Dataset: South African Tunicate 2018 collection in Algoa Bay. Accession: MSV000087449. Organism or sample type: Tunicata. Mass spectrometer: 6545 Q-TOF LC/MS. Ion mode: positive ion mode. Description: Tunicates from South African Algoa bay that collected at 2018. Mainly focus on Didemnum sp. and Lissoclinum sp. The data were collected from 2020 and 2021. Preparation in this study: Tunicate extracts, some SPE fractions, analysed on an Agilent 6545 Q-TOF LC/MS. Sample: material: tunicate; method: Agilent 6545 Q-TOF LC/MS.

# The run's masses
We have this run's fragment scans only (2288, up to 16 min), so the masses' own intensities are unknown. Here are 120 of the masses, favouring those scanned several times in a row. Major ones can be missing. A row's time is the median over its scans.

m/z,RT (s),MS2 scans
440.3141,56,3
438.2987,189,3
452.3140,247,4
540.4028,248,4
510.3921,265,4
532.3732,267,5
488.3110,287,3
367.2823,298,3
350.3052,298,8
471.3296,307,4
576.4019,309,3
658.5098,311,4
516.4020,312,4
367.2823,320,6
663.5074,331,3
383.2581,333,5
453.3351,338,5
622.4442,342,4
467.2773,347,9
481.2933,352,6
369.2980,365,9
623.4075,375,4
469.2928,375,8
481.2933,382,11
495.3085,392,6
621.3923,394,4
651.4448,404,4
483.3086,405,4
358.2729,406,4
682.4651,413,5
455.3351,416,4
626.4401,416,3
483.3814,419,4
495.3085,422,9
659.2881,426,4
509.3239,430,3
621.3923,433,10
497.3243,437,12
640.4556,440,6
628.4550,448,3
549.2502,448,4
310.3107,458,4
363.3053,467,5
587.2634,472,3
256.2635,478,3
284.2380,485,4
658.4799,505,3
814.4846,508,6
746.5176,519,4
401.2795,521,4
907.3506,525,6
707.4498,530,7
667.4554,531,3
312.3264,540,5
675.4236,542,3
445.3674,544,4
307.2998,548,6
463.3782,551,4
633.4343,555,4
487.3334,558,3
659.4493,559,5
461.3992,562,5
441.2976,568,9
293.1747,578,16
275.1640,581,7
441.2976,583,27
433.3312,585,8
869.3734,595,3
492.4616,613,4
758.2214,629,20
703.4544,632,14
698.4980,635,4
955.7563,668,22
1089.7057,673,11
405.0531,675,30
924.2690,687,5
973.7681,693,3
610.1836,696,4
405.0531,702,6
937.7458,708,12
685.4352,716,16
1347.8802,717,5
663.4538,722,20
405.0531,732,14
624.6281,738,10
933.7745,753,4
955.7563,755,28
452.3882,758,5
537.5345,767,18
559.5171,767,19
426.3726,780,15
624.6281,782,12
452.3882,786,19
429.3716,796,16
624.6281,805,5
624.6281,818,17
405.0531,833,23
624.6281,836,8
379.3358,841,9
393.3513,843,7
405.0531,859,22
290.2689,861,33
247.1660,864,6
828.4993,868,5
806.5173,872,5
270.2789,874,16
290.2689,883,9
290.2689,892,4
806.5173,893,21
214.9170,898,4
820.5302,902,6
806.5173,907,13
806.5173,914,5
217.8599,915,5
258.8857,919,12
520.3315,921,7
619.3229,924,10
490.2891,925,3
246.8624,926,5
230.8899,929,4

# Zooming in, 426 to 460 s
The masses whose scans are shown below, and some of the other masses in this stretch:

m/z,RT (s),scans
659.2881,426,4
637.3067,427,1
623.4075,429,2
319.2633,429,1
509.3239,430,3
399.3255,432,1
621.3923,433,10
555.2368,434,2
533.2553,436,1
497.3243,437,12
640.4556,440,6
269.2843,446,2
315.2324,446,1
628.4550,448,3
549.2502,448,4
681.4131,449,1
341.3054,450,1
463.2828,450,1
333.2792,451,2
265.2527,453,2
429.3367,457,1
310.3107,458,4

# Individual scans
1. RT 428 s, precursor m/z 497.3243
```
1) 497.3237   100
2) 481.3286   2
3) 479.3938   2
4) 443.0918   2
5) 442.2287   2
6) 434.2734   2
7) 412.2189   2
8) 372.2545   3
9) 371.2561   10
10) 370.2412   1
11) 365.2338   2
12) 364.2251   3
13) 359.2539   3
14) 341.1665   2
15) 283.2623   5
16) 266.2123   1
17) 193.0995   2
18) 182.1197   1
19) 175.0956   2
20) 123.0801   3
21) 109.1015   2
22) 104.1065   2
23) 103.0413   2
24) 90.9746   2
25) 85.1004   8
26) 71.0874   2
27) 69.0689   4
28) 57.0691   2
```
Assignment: Best ion formula, uncertain: C29H46NaO5+. This scan alone may not settle the call.
Peak assignments:
- 57.0691: C4H9+
- 69.0689: C5H9+
- 85.1004: C6H13+
- 109.1015: C8H13+
- 123.0801: C8H11O+
- 175.0956: C8H15O4+
- 283.2623: C18H35O2+
- 359.2539: C21H36NaO3+
- 364.2251: C21H32O5+•
- 365.2338: C21H33O5+
- 497.3237: C29H46NaO5+ (precursor)

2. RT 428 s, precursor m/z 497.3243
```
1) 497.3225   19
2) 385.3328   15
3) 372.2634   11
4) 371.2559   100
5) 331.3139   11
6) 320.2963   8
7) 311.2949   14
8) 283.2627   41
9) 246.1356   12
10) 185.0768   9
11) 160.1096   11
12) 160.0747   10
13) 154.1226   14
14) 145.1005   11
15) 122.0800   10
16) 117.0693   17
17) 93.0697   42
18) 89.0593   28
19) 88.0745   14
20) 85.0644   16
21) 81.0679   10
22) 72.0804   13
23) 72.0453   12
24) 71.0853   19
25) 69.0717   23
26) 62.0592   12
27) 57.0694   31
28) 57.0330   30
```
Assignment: Best ion formula, uncertain: C29H46NaO5+. This scan alone may not settle the call.
Peak assignments:
- 57.0330: C3H5O+
- 57.0694: C4H9+
- 71.0853: C5H11+
- 85.0644: C5H9O+
- 93.0697: C7H9+
- 117.0693: C9H9+
- 145.1005: C11H13+
- 283.2627: C18H35O2+
- 311.2949: C20H39O2+
- 372.2634: C22H37NaO3+•
- 497.3225: C29H46NaO5+ (precursor)

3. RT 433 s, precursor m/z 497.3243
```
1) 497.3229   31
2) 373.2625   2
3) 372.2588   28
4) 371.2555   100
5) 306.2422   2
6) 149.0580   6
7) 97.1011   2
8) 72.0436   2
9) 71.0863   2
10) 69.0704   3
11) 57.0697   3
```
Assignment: Ion C29H46NaO5+, likely [M+Na]+ of C29H46O5; structure open.
Peak assignments:
- 149.0580: C7H10NaO2+
- 371.2555: C22H36NaO3+
- 497.3229: C29H46NaO5+ (precursor)

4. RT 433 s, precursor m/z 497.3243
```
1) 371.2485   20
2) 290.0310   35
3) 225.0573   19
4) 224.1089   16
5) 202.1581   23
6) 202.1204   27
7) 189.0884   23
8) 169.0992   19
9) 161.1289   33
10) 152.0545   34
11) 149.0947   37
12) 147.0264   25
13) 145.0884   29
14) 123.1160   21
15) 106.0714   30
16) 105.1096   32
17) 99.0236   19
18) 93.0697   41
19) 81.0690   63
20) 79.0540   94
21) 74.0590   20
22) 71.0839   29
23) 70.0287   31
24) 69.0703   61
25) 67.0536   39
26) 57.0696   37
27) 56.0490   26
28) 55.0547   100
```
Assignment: Ion C29H46NaO5+, likely [M+Na]+ of C29H46O5; structure open. This scan alone may not settle the call.
Peak assignments:
- 55.0547: C4H7+
- 57.0696: C4H9+
- 67.0536: C5H7+
- 69.0703: C5H9+
- 79.0540: C6H7+
- 81.0690: C6H9+
- 93.0697: C7H9+
- 123.1160: C9H15+
- 147.0264: C3H8NaO5+
- 189.0884: C10H14NaO2+

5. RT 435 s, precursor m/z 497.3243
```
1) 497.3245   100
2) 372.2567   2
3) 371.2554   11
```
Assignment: Ion C29H46NaO5+, likely [M+Na]+ of C29H46O5; structure open. This scan alone may not settle the call.
Peak assignments:
- 371.2554: C22H36NaO3+
- 497.3245: C29H46NaO5+ (precursor)

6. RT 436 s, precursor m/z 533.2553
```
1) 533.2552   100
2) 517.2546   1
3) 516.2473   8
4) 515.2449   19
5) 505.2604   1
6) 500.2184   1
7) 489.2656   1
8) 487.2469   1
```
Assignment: Best ion formula, uncertain: C33H33N4O3+.
Peak assignments:
- 505.2604: C32H33N4O2+
- 515.2449: C33H31N4O2+
- 533.2552: C33H33N4O3+ (precursor)

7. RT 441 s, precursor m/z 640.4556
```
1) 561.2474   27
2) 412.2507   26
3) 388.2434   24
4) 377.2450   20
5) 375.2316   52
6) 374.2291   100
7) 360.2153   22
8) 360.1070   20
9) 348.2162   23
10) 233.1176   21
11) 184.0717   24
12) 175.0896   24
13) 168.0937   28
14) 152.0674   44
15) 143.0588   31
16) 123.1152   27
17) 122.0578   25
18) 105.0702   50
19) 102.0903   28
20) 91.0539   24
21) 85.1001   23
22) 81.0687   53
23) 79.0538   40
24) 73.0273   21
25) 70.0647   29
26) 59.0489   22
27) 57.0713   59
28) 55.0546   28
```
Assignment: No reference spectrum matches. Formula: undetermined. By mass alone: 105.0702 C8H9+, 91.0539 C7H7+, 79.0538 C6H7+, 70.0647 C4H8N+, 59.0489 C3H7O+, 55.0546 C4H7+. Commonly read as 91.0539 (benzyl or tropylium), 70.0647 (proline immonium), though other structures fit.

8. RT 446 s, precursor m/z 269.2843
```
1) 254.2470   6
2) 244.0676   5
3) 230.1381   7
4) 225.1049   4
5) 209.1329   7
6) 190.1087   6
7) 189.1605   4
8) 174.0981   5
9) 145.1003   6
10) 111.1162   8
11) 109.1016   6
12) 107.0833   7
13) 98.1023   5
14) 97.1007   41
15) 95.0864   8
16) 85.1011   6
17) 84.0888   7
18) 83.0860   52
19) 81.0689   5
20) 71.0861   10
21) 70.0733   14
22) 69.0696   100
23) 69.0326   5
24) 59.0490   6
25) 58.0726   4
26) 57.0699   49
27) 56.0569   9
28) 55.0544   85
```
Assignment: A weak lead: FOH 18:1, C18H36O, [M+H]+.
Peak assignments:
- 55.0544: C4H7+
- 57.0699: C4H9+
- 59.0490: C3H7O+
- 69.0696: C5H9+
- 71.0861: C5H11+
- 81.0689: C6H9+
- 83.0860: C6H11+
- 85.1011: C6H13+
- 95.0864: C7H11+
- 97.1007: C7H13+
- 109.1016: C8H13+
- 111.1162: C8H15+

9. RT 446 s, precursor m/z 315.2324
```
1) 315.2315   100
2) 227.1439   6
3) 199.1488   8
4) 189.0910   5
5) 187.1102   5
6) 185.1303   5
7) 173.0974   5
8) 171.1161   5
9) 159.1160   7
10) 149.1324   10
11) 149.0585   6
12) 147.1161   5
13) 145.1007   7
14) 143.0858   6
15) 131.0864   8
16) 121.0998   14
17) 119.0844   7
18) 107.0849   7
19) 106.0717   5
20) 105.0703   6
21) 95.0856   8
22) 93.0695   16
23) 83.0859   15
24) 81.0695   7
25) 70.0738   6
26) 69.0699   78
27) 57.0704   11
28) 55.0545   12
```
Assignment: Ion formula C21H31O2+; adduct and structure open.
Peak assignments:
- 55.0545: C4H7+
- 57.0704: C4H9+
- 69.0699: C5H9+
- 81.0695: C6H9+
- 83.0859: C6H11+
- 93.0695: C7H9+
- 95.0856: C7H11+
- 105.0703: C8H9+
- 107.0849: C8H11+
- 131.0864: C10H11+
- 143.0858: C11H11+
- 145.1007: C11H13+
- 147.1161: C11H15+
- 149.1324: C11H17+
- 159.1160: C12H15+
- 171.1161: C13H15+
- 189.0910: C12H13O2+
- 199.1488: C15H19+
- 227.1439: C16H19O+
- 315.2315: C21H31O2+ (precursor)

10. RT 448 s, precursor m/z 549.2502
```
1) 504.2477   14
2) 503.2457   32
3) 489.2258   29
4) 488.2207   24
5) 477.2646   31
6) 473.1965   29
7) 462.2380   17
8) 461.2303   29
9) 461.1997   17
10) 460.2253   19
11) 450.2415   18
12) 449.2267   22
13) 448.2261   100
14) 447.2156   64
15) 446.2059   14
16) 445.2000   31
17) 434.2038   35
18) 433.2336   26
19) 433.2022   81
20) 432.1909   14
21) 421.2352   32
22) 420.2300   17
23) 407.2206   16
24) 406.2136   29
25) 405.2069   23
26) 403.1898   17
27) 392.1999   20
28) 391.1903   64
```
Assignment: Ion C33H33N4O4+, likely [M+H]+ of C33H32N4O4; structure open.
Peak assignments:
- 392.1999: C28H26NO+
- 432.1909: C25H26N3O4+
- 433.2022: C28H25N4O+
- 445.2000: C29H25N4O+
- 448.2261: C31H30NO2+
- 450.2415: C31H32NO2+
- 461.1997: C31H27NO3+•
- 473.1965: C30H25N4O2+
- 477.2646: C31H33N4O+
- 489.2258: C31H29N4O2+
- 503.2457: C32H31N4O2+
Candidates for C33H32N4O4 [M+H]+, with the chance of each:
- C=Cc1c(C)c2cc3nc4c5c6[nH]c(cc7nc(cc1[nH]2)C(C)=C7CC)c(C)c6C(=O)OC5(O)C(=O)CCC4C3C: 15%
- other: 85%

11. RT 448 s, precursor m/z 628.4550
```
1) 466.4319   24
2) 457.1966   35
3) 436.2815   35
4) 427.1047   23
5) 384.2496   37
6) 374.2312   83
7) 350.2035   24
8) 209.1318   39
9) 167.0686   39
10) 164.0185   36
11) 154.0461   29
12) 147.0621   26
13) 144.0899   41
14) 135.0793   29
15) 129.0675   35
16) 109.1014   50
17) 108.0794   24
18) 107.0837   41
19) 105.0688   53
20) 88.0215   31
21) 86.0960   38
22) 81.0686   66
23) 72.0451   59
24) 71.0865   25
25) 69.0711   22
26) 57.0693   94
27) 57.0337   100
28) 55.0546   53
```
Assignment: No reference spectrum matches. Formula: undetermined. By mass alone: 109.1014 C8H13+, 86.0960 C5H12N+, 72.0451 C3H6NO+, 57.0693 C4H9+, 57.0337 C3H5O+, 55.0546 C4H7+. Commonly read as 86.0960 (leucine or isoleucine immonium), though other structures fit.

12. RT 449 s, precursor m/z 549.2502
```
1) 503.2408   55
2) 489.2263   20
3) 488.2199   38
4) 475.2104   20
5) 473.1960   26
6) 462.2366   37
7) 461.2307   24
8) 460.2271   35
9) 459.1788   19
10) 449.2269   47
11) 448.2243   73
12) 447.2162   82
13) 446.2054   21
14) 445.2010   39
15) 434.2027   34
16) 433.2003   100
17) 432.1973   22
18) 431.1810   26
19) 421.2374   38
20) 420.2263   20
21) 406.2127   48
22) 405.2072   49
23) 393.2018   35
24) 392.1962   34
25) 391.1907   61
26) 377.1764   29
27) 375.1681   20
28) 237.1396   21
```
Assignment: Ion C33H33N4O4+, likely [M+H]+ of C33H32N4O4; structure open. Likely class: Tetrapyrroles and derivatives.
Peak assignments:
- 237.1396: C16H17N2+
- 375.1681: C23H23N2O3+
- 392.1962: C23H26N3O3+
- 406.2127: C24H28N3O3+
- 432.1973: C30H26NO2+
- 433.2003: C28H25N4O+
- 445.2010: C29H25N4O+
- 446.2054: C26H28N3O4+
- 447.2162: C29H27N4O+
- 459.1788: C29H23N4O2+
- 460.2271: C32H30NO2+
- 473.1960: C30H25N4O2+
- 475.2104: C30H27N4O2+
- 489.2263: C31H29N4O2+
Candidates for C33H32N4O4 [M+H]+, with the chance of each:
- C=Cc1c(C)c2cc3nc4c5c6[nH]c(cc7nc(cc1[nH]2)C(C)=C7CC)c(C)c6C(=O)OC5(O)C(=O)CCC4C3C: 15%
- other: 85%

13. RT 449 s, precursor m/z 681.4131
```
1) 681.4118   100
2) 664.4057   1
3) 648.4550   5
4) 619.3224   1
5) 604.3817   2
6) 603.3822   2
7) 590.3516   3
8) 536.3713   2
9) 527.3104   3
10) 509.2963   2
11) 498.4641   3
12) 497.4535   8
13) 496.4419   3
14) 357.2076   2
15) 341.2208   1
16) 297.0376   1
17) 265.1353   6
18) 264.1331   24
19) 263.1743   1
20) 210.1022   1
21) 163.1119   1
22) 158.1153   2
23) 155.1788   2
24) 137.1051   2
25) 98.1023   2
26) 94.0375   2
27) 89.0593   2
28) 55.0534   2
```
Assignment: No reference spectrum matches. Formula: undetermined. Neutral losses: C3H9NO2 to 590.3516. By mass alone: 163.1119 C11H15O+, 155.1788 C11H23+, 89.0593 C4H9O2+, 55.0534 C4H7+.

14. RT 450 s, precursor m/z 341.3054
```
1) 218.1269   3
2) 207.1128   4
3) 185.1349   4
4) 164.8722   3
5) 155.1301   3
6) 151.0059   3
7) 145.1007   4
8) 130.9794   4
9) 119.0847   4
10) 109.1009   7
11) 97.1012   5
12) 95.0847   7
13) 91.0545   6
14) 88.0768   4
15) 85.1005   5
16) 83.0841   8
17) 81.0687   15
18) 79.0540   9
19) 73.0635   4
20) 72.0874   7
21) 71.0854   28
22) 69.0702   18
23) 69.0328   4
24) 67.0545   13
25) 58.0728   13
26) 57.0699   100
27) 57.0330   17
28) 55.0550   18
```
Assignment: A weak lead: MG 18:0, C21H42O4, [M+H-H2O]+.
Peak assignments:
- 55.0550: C4H7+
- 57.0330: C3H5O+
- 57.0699: C4H9+
- 67.0545: C5H7+
- 69.0702: C5H9+
- 71.0854: C5H11+
- 79.0540: C6H7+
- 85.1005: C6H13+
- 91.0545: C7H7+
- 95.0847: C7H11+
- 97.1012: C7H13+
- 109.1009: C8H13+
- 145.1007: C11H13+

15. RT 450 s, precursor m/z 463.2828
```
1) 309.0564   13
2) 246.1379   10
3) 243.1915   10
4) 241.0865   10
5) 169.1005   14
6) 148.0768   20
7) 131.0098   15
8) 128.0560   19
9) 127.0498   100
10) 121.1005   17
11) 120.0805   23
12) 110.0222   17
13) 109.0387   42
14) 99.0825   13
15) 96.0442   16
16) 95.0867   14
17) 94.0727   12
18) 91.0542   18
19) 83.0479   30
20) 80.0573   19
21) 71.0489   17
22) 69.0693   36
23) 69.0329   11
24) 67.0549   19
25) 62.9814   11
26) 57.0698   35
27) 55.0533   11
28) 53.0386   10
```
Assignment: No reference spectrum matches. Formula: undetermined. By mass alone: 169.1005 C13H13+, 127.0498 C5H7N2O2+, 121.1005 C9H13+, 120.0805 C8H10N+, 109.0387 C5H5N2O+, 91.0542 C7H7+, 69.0693 C5H9+, 67.0549 C5H7+, 57.0698 C4H9+, 55.0533 C4H7+, 53.0386 C4H5+. Commonly read as 120.0805 (phenylalanine immonium), 91.0542 (benzyl or tropylium), though other structures fit.

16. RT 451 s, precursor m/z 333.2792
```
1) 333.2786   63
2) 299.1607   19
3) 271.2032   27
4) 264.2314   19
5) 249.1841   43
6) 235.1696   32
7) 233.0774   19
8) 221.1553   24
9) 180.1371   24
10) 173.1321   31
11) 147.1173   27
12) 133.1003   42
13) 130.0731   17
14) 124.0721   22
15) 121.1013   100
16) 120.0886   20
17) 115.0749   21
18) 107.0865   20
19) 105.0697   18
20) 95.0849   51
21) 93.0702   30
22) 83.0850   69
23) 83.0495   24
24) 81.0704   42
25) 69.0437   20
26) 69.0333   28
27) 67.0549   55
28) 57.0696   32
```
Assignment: Likely the lipid FA 22:4 (C22H36O2, [M+H]+).
Peak assignments:
- 57.0696: C4H9+
- 67.0549: C5H7+
- 69.0333: C4H5O+
- 81.0704: C6H9+
- 83.0495: C5H7O+
- 83.0850: C6H11+
- 93.0702: C7H9+
- 95.0849: C7H11+
- 105.0697: C8H9+
- 115.0749: C6H11O2+
- 121.1013: C9H13+
- 133.1003: C10H13+
- 147.1173: C11H15+
- 173.1321: C13H17+
- 235.1696: C15H23O2+
- 249.1841: C16H25O2+
- 333.2786: C22H37O2+ (precursor)

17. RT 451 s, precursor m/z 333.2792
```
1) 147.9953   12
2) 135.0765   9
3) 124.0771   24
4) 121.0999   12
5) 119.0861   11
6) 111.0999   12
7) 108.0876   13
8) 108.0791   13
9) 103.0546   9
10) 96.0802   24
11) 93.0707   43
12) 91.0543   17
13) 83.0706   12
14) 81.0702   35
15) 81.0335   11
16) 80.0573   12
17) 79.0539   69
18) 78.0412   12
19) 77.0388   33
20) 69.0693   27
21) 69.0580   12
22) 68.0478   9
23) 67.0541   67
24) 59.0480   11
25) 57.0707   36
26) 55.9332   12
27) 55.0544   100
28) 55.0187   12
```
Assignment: Ion formula C22H37O2+; adduct and structure open.
Peak assignments:
- 55.0187: C3H3O+
- 55.0544: C4H7+
- 57.0707: C4H9+
- 67.0541: C5H7+
- 69.0693: C5H9+
- 77.0388: C6H5+
- 79.0539: C6H7+
- 81.0335: C5H5O+
- 81.0702: C6H9+
- 91.0543: C7H7+
- 93.0707: C7H9+
- 103.0546: C8H7+
- 119.0861: C9H11+

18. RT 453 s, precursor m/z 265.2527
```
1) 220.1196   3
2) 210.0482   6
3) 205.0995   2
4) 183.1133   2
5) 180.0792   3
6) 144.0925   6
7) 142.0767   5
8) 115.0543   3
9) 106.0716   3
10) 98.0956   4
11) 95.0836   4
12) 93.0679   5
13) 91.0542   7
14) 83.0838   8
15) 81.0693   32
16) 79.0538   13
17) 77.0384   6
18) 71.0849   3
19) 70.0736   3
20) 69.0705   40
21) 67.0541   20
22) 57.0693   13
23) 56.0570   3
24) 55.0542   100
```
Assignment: Ion formula C18H33O+; adduct and structure open.
Peak assignments:
- 55.0542: C4H7+
- 57.0693: C4H9+
- 67.0541: C5H7+
- 69.0705: C5H9+
- 77.0384: C6H5+
- 79.0538: C6H7+
- 81.0693: C6H9+
- 91.0542: C7H7+

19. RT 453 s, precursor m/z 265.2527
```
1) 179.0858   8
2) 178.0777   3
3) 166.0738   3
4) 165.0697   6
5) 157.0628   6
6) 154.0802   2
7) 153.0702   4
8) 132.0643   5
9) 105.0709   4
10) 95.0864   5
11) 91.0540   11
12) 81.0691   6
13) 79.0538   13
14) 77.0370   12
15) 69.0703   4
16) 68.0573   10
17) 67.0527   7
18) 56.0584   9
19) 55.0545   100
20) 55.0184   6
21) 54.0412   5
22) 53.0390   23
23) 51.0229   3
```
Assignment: Ion formula C18H33O+; adduct and structure open.
Peak assignments:
- 53.0390: C4H5+
- 55.0184: C3H3O+
- 55.0545: C4H7+
- 79.0538: C6H7+
- 81.0691: C6H9+
- 91.0540: C7H7+
- 95.0864: C7H11+

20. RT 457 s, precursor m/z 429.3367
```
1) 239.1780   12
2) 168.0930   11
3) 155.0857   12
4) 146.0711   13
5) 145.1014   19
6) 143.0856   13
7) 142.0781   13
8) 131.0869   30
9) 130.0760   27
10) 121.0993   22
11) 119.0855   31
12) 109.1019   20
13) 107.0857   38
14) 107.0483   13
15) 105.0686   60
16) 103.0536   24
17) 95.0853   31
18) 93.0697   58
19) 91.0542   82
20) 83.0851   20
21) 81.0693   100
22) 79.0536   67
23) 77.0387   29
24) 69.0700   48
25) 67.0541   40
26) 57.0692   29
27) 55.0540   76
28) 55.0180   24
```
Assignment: Ion C28H45O3+, likely [M+H]+ of C28H44O3; structure open. Likely class: Steroids and steroid derivatives.
Peak assignments:
- 55.0180: C3H3O+
- 55.0540: C4H7+
- 57.0692: C4H9+
- 67.0541: C5H7+
- 69.0700: C5H9+
- 77.0387: C6H5+
- 79.0536: C6H7+
- 81.0693: C6H9+
- 83.0851: C6H11+
- 91.0542: C7H7+
- 93.0697: C7H9+
- 95.0853: C7H11+
- 103.0536: C8H7+
- 107.0483: C7H7O+
- 107.0857: C8H11+
- 109.1019: C8H13+
- 119.0855: C9H11+
- 142.0781: C11H10+•
- 143.0856: C11H11+
- 145.1014: C11H13+
- 155.0857: C12H11+
- 168.0930: C13H12+•
- 239.1780: C18H23+
Candidates for C28H44O3 [M+H]+, with the chance of each:
- Ergosterol peroxide, CC(C)C(C)C=CC(C)C1CCC2C1(C)CCC1C23C=CC2(CC(O)CCC12C)OO3: 29%
- CC(C)CCCC(C)C1CCC2C3CC(=O)C4=CC5OCOC5CC4(C)C3CCC12C: 6%
- CC(=O)OC1CCC2=C(C1)C(=O)CC1C2CCC2(C)C(C(C)CCCC(C)C)CCC12: 6%
- other: 59%

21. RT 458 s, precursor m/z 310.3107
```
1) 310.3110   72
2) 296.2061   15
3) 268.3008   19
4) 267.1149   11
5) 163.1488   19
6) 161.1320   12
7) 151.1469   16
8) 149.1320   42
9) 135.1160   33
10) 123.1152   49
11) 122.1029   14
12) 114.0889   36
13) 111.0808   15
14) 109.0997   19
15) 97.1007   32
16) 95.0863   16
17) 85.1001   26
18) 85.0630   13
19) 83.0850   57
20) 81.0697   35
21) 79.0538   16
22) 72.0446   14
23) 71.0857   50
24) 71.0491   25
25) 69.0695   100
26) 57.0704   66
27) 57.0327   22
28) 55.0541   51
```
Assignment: Ion C20H40NO+, likely [M+H]+ of C20H39NO; structure open.
Peak assignments:
- 55.0541: C4H7+
- 57.0327: C3H5O+
- 57.0704: C4H9+
- 69.0695: C5H9+
- 71.0491: C4H7O+
- 71.0857: C5H11+
- 72.0446: C3H6NO+
- 79.0538: C6H7+
- 81.0697: C6H9+
- 83.0850: C6H11+
- 95.0863: C7H11+
- 97.1007: C7H13+
- 111.0808: C7H11O+
- 135.1160: C10H15+
- 149.1320: C11H17+
- 161.1320: C12H17+
- 163.1488: C12H19+
- 268.3008: C18H38N+
- 310.3110: C20H40NO+ (precursor)

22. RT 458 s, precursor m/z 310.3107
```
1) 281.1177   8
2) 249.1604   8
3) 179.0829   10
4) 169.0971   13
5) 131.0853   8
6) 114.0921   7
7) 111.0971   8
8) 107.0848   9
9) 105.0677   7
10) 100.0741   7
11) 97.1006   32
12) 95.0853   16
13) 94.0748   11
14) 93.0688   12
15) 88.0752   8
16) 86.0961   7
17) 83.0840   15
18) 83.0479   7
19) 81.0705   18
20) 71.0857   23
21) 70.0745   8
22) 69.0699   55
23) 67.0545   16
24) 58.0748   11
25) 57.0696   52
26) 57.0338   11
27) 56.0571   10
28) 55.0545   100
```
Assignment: Ion formula C20H40NO+; adduct and structure open.
Peak assignments:
- 55.0545: C4H7+
- 57.0338: C3H5O+
- 57.0696: C4H9+
- 67.0545: C5H7+
- 69.0699: C5H9+
- 71.0857: C5H11+
- 81.0705: C6H9+
- 86.0961: C5H12N+
- 88.0752: C4H10NO+
- 95.0853: C7H11+
- 97.1006: C7H13+
- 107.0848: C8H11+
- 114.0921: C6H12NO+

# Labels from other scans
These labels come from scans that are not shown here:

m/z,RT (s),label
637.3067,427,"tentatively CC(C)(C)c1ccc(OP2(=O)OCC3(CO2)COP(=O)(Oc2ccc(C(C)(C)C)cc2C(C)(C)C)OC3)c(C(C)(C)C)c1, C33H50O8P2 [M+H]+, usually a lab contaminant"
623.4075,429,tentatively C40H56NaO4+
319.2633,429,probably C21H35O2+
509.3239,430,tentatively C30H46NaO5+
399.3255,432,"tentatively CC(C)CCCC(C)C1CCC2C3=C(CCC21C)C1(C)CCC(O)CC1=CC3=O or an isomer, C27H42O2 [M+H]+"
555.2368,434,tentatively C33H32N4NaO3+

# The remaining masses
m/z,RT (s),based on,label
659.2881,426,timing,"probably [M+Na]+ of the molecule that gives 637.3067 (C33H50O8P2), usually a lab contaminant"
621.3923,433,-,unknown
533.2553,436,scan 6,tentatively C33H33N4O3+
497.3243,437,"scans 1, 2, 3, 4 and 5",probably C29H46O5 [M+Na]+
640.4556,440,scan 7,unknown
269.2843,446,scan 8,"tentatively FOH 18:1, C18H36O [M+H]+"
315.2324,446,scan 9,C21H31O2+
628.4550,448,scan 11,unknown
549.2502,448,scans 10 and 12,probably C33H32N4O4 [M+H]+
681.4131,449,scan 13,unknown
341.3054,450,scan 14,"tentatively MG 18:0, C21H42O4 [M+H-H2O]+"
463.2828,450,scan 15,unknown
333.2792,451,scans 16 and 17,"likely FA 22:4, C22H36O2 [M+H]+"
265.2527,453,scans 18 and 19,C18H33O+
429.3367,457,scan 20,probably C28H44O3 [M+H]+
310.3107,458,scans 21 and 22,probably C20H39NO [M+H]+

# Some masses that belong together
- At 427 s, 2 masses probably come from one molecule, tentatively CC(C)(C)c1ccc(OP2(=O)OCC3(CO2)COP(=O)(Oc2ccc(C(C)(C)C)cc2C(C)(C)C)OC3)c(C(C)(C)C)c1 (C33H50O8P2), usually a lab contaminant: 637.3067 [M+H]+ and 659.2881 [M+Na]+.